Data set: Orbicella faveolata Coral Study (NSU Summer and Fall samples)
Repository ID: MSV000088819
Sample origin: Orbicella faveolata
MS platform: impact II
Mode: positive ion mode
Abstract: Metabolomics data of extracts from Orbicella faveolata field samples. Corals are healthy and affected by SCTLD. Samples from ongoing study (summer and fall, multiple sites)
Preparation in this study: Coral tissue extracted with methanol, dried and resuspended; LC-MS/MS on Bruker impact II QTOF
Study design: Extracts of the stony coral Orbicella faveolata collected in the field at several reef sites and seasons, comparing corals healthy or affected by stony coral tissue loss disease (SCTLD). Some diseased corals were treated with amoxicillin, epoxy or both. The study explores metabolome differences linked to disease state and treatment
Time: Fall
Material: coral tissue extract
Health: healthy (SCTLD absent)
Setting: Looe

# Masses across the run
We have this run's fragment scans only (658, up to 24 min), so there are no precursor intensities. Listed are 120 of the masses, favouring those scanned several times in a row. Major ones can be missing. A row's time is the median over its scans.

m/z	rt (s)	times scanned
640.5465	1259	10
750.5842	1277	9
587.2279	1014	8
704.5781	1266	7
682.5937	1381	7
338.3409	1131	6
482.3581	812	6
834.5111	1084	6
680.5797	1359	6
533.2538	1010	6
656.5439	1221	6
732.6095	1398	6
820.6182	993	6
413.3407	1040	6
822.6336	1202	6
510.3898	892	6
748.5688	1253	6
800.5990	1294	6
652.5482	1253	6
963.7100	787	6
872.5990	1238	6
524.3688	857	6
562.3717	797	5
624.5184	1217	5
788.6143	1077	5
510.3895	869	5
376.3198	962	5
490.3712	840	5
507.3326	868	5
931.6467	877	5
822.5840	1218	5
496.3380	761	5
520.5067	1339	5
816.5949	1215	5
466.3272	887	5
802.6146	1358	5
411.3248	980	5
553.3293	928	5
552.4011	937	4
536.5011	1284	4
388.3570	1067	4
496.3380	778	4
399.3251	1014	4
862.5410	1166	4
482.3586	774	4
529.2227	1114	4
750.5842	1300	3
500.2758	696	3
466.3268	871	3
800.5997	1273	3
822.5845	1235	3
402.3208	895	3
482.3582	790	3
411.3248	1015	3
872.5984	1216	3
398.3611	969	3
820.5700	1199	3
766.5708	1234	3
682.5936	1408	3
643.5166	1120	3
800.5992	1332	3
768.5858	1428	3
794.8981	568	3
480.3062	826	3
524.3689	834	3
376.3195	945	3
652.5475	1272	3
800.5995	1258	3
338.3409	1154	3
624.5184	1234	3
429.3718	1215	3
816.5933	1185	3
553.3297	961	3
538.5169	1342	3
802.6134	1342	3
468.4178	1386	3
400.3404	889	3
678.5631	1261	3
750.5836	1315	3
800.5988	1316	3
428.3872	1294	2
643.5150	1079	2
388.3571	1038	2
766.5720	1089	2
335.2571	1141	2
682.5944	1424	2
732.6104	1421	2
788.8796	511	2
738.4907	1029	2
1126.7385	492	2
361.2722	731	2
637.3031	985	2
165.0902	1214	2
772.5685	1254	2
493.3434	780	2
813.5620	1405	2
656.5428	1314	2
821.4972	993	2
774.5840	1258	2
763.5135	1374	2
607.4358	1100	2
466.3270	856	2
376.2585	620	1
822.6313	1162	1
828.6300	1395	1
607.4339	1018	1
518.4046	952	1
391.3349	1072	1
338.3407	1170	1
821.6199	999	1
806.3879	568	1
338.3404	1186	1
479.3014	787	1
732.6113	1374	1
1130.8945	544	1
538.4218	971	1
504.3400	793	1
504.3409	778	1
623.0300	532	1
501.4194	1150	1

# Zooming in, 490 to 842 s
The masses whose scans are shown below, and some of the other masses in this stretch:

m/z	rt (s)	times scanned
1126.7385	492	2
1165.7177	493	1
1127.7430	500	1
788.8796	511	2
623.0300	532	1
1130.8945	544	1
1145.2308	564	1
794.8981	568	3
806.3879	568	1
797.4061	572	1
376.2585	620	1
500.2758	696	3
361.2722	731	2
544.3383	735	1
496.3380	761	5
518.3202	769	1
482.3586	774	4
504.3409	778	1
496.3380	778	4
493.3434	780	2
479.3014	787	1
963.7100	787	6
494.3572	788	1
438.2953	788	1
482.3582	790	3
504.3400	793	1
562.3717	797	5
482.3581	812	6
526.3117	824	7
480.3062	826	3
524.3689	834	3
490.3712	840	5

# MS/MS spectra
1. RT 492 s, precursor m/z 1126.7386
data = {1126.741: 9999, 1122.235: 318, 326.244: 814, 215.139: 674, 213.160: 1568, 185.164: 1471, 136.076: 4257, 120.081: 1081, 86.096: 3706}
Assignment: Low-mass fragments fit 136.076 C8H10NO+, 120.081 C8H10N+, 86.096 C5H12N+.

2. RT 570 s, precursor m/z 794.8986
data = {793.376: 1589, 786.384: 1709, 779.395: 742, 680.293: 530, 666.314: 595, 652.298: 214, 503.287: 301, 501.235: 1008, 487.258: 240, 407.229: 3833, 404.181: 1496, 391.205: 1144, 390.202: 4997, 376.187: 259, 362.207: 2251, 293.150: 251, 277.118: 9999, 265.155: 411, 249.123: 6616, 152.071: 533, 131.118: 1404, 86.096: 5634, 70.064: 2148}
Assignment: Low-mass fragments fit 152.071 C8H10NO2+, 86.096 C5H12N+, 70.064 C4H8N+.

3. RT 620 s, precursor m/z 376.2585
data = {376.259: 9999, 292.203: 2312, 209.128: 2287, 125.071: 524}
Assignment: Tentatively CC(C)(C)C(=O)Nc1cc(NC(=O)C(C)(C)C)cc(NC(=O)C(C)(C)C)c1 (C21H33N3O3, [M+H]+). Confidence 0.53.
Candidates for C21H33N3O3 [M+H]+, with the chance of each: CC(C)(C)C(=O)Nc1cc(NC(=O)C(C)(C)C)cc(NC(=O)C(C)(C)C)c1 0.53; N-[3,5-bis(3-methylbutanoylamino)phenyl]-3-methylbutanamide, CC(C)CC(=O)Nc1cc(NC(=O)CC(C)C)cc(NC(=O)CC(C)C)c1 0.12; none of these 0.35
Assigned peaks: 376.259: C21H34N3O3+ (precursor); 209.128: C11H17N2O2+; 125.071: C6H9N2O+

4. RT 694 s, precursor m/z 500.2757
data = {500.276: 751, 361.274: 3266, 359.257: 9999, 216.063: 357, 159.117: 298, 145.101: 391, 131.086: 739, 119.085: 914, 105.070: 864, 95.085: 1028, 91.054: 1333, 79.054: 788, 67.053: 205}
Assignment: [M+H]+ of LPE 20:5, C25H42NO7P (rule-based lipid annotation).
Assigned peaks: 500.276: C25H43NO7P+ (precursor); 361.274: C23H37O3+; 359.257: C23H35O3+; 131.086: C10H11+; 119.085: C9H11+; 105.070: C8H9+; 95.085: C7H11+; 91.054: C7H7+; 79.054: C6H7+

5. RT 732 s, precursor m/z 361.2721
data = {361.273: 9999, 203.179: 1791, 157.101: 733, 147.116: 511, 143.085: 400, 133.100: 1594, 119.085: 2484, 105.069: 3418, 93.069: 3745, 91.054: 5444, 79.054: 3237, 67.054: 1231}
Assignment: Composition C23H37O3+; not identified further. Confidence 1.00.
Assigned peaks: 361.273: C23H37O3+ (precursor); 203.179: C15H23+; 157.101: C12H13+; 147.116: C11H15+; 143.085: C11H11+; 133.100: C10H13+; 119.085: C9H11+; 105.069: C8H9+; 93.069: C7H9+; 91.054: C7H7+; 79.054: C6H7+; 67.054: C5H7+

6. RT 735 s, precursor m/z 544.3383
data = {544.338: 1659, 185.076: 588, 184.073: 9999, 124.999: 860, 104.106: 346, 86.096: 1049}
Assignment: Fragments are those of a lysophosphatidylcholine. Mass fits LPC 20:4, C28H50NO7P, as [M+H]+. The chain is known only by its carbons and double bonds.
Assigned peaks: 544.338: C28H51NO7P+ (precursor); 124.999: C2H6O4P+; 86.096: C5H12N+

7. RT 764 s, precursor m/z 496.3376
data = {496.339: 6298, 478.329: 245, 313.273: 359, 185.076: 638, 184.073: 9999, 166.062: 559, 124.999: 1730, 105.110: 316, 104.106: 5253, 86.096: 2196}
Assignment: lysophosphatidylcholine; LPC 16:0; C24H50NO7P; [M+H]+.
Assigned peaks: 496.339: C24H51NO7P+ (precursor); 166.062: C5H13NO3P+; 124.999: C2H6O4P+; 104.106: C5H14NO+; 86.096: C5H12N+

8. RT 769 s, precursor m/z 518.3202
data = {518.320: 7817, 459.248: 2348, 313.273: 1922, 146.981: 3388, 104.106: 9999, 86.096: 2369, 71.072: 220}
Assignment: Lipid LPC 16:0 (C24H50NO7P, [M+Na]+), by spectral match.
Assigned peaks: 518.320: C24H50NNaO7P+ (precursor); 459.248: C21H41NaO7P+ (C3H9N lost); 313.273: C19H37O3+; 146.981: C2H5NaO4P+; 104.106: C5H14NO+; 86.096: C5H12N+

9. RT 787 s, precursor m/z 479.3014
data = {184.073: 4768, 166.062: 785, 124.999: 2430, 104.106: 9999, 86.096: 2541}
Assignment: Low-mass fragments fit 104.106 C5H14NO+, 86.096 C5H12N+.

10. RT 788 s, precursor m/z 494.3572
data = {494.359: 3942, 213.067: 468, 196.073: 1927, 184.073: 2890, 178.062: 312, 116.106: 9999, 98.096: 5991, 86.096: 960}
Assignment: Tentative composition C25H53NO6P+. Confidence 0.53. Likely class: Glycerophospholipids.
Assigned peaks: 494.359: C25H53NO6P+ (precursor); 213.067: C10H14O3P+; 196.073: C6H15NO4P+; 116.106: C6H14NO+; 98.096: C6H12N+; 86.096: C5H12N+

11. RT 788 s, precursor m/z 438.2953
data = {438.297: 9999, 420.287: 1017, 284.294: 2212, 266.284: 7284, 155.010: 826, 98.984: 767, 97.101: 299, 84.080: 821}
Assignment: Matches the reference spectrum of LPE O-16:1: C21H44NO6P, ion [M+H]+. The chain is known only by its carbons and double bonds.
Assigned peaks: 438.297: C21H45NO6P+ (precursor); 284.294: C18H38NO+; 266.284: C18H36N+; 155.010: C3H8O5P+; 98.984: H4O4P+; 97.101: C7H13+; 84.080: C5H10N+

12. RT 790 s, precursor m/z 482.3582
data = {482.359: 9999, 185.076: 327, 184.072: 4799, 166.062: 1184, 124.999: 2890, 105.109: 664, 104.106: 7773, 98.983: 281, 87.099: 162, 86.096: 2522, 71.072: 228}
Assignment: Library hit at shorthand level: LPC O-16:0 | C24H52NO6P | [M+H]+.
Assigned peaks: 482.359: C24H53NO6P+ (precursor); 166.062: C5H13NO3P+; 124.999: C2H6O4P+; 104.106: C5H14NO+; 98.983: H4O4P+; 86.096: C5H12N+

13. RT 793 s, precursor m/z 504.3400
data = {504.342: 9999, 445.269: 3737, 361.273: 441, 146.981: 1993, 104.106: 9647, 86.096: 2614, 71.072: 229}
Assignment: Elutes with scan 12, and together they fit one molecule, C24H52NO6P, as [M+H]+ there and [M+Na]+ here. A weak lead: LPC O-16:0, C24H52NO6P, [M+Na]+. Confidence 0.59.
Assigned peaks: 504.342: C24H52NNaO6P+ (precursor); 445.269: C21H43NaO6P+ (C3H9N lost); 361.273: C23H37O3+; 146.981: C2H5NaO4P+; 104.106: C5H14NO+; 86.096: C5H12N+

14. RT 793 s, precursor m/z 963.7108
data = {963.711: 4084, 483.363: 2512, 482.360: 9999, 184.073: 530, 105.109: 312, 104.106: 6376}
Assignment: Elutes with scan 12, and together they fit one molecule, C24H52NO6P, as [M+H]+ there and [2M+H]+ here. That would make the ion C48H105N2O12P2+.
Assigned peaks: 963.711: C48H105N2O12P2+ (precursor); 104.106: C5H14NO+

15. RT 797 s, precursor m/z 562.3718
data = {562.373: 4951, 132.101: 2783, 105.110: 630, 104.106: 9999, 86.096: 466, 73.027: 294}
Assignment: Tentatively LDGCC 22:6, CCC=CCC=CCC=CCC=CCC=CCC=CCCC(=O)OCC(O)COC(OCC[N+](C)(C)C)C(=O)[O-] or a related isomer (C32H51NO7, [M+H]+). Confidence 0.66.
Assigned peaks: 562.373: C32H52NO7+ (precursor); 132.101: C6H14NO2+; 104.106: C5H14NO+; 86.096: C5H12N+

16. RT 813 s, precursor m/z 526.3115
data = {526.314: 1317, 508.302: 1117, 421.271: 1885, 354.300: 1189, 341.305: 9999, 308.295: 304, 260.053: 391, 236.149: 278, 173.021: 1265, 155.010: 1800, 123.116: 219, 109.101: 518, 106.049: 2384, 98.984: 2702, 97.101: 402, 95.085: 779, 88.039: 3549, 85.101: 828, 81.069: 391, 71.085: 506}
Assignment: Tentative: LPS 18:0 (C24H48NO9P, [M+H]+).
Assigned peaks: 526.314: C24H49NO9P+ (precursor); 421.271: C21H42O6P+; 354.300: C21H40NO3+; 341.305: C21H41O3+; 173.021: C3H10O6P+; 155.010: C3H8O5P+; 123.116: C9H15+; 109.101: C8H13+; 106.049: C3H8NO3+; 98.984: H4O4P+; 97.101: C7H13+; 95.085: C7H11+

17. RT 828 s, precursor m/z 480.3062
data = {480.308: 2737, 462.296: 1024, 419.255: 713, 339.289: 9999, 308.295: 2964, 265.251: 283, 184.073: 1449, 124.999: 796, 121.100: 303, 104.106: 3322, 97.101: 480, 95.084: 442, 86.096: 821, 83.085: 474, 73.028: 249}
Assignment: Composition C23H47NO7P+; not identified further. Confidence 1.00.
Assigned peaks: 480.308: C23H47NO7P+ (precursor); 462.296: C23H45NO6P+ (H2O lost); 419.255: C21H40O6P+ (C2H7NO lost); 339.289: C21H39O3+; 308.295: C20H38NO+; 124.999: C2H6O4P+; 104.106: C5H14NO+; 97.101: C7H13+; 95.084: C7H11+; 86.096: C5H12N+; 83.085: C6H11+

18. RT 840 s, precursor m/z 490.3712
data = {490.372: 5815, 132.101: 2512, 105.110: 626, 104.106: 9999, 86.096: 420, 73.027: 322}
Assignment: Likely LDGCC 16:0, CCCCCCCCCCCCCCCC(=O)OCC(O)COC(OCC[N+](C)(C)C)C(=O)[O-] or a close isomer (C26H51NO7, [M+H]+). Confidence 0.84.
Assigned peaks: 490.372: C26H52NO7+ (precursor); 132.101: C6H14NO2+; 104.106: C5H14NO+; 86.096: C5H12N+

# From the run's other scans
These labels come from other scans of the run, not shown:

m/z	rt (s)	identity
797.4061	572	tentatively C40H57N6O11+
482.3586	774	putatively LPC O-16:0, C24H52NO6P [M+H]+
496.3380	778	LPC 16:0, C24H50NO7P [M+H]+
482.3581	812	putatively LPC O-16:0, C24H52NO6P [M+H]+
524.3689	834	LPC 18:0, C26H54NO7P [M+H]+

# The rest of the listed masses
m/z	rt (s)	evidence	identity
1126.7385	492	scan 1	unassigned
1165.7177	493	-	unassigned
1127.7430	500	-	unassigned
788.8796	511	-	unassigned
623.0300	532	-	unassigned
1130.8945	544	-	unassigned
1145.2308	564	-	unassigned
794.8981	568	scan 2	unassigned
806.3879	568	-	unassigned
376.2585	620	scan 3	tentatively CC(C)(C)C(=O)Nc1cc(NC(=O)C(C)(C)C)cc(NC(=O)C(C)(C)C)c1, C21H33N3O3 [M+H]+, usually a lab contaminant
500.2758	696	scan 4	LPE 20:5, C25H42NO7P [M+H]+
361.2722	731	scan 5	C23H37O3+
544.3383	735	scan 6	LPC 20:4, C28H50NO7P [M+H]+
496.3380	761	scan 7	LPC 16:0, C24H50NO7P [M+H]+
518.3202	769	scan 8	putatively LPC 16:0, C24H50NO7P [M+Na]+
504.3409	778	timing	probably [M+Na]+ of the molecule that gives 482.3586 (putatively LPC O-16:0)
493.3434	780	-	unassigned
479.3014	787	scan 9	unassigned
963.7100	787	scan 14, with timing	probably [2M+H]+ of the molecule that gives 482.3582 (putatively LPC O-16:0)
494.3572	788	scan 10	tentatively C25H53NO6P+
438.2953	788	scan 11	putatively LPE O-16:1, C21H44NO6P [M+H]+
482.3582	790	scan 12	putatively LPC O-16:0, C24H52NO6P [M+H]+
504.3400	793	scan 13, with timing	probably [M+Na]+ of the molecule that gives 482.3582 (putatively LPC O-16:0)
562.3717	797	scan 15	tentatively LDGCC 22:6 or an isomer, C32H51NO7 [M+H]+
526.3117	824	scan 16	tentatively LPS 18:0 or an isomer, C24H48NO9P [M+H]+
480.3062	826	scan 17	C23H47NO7P+
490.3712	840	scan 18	likely LDGCC 16:0 or an isomer, C26H51NO7 [M+H]+

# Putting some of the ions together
- At 774 s, 2 masses probably come from one molecule, putatively LPC O-16:0 (C24H52NO6P): 482.3586 [M+H]+ and 504.3409 [M+Na]+.
- At 790 s, 3 masses probably come from one molecule, putatively LPC O-16:0 (C24H52NO6P): 482.3582 [M+H]+, 504.3400 [M+Na]+ and 963.7100 [2M+H]+.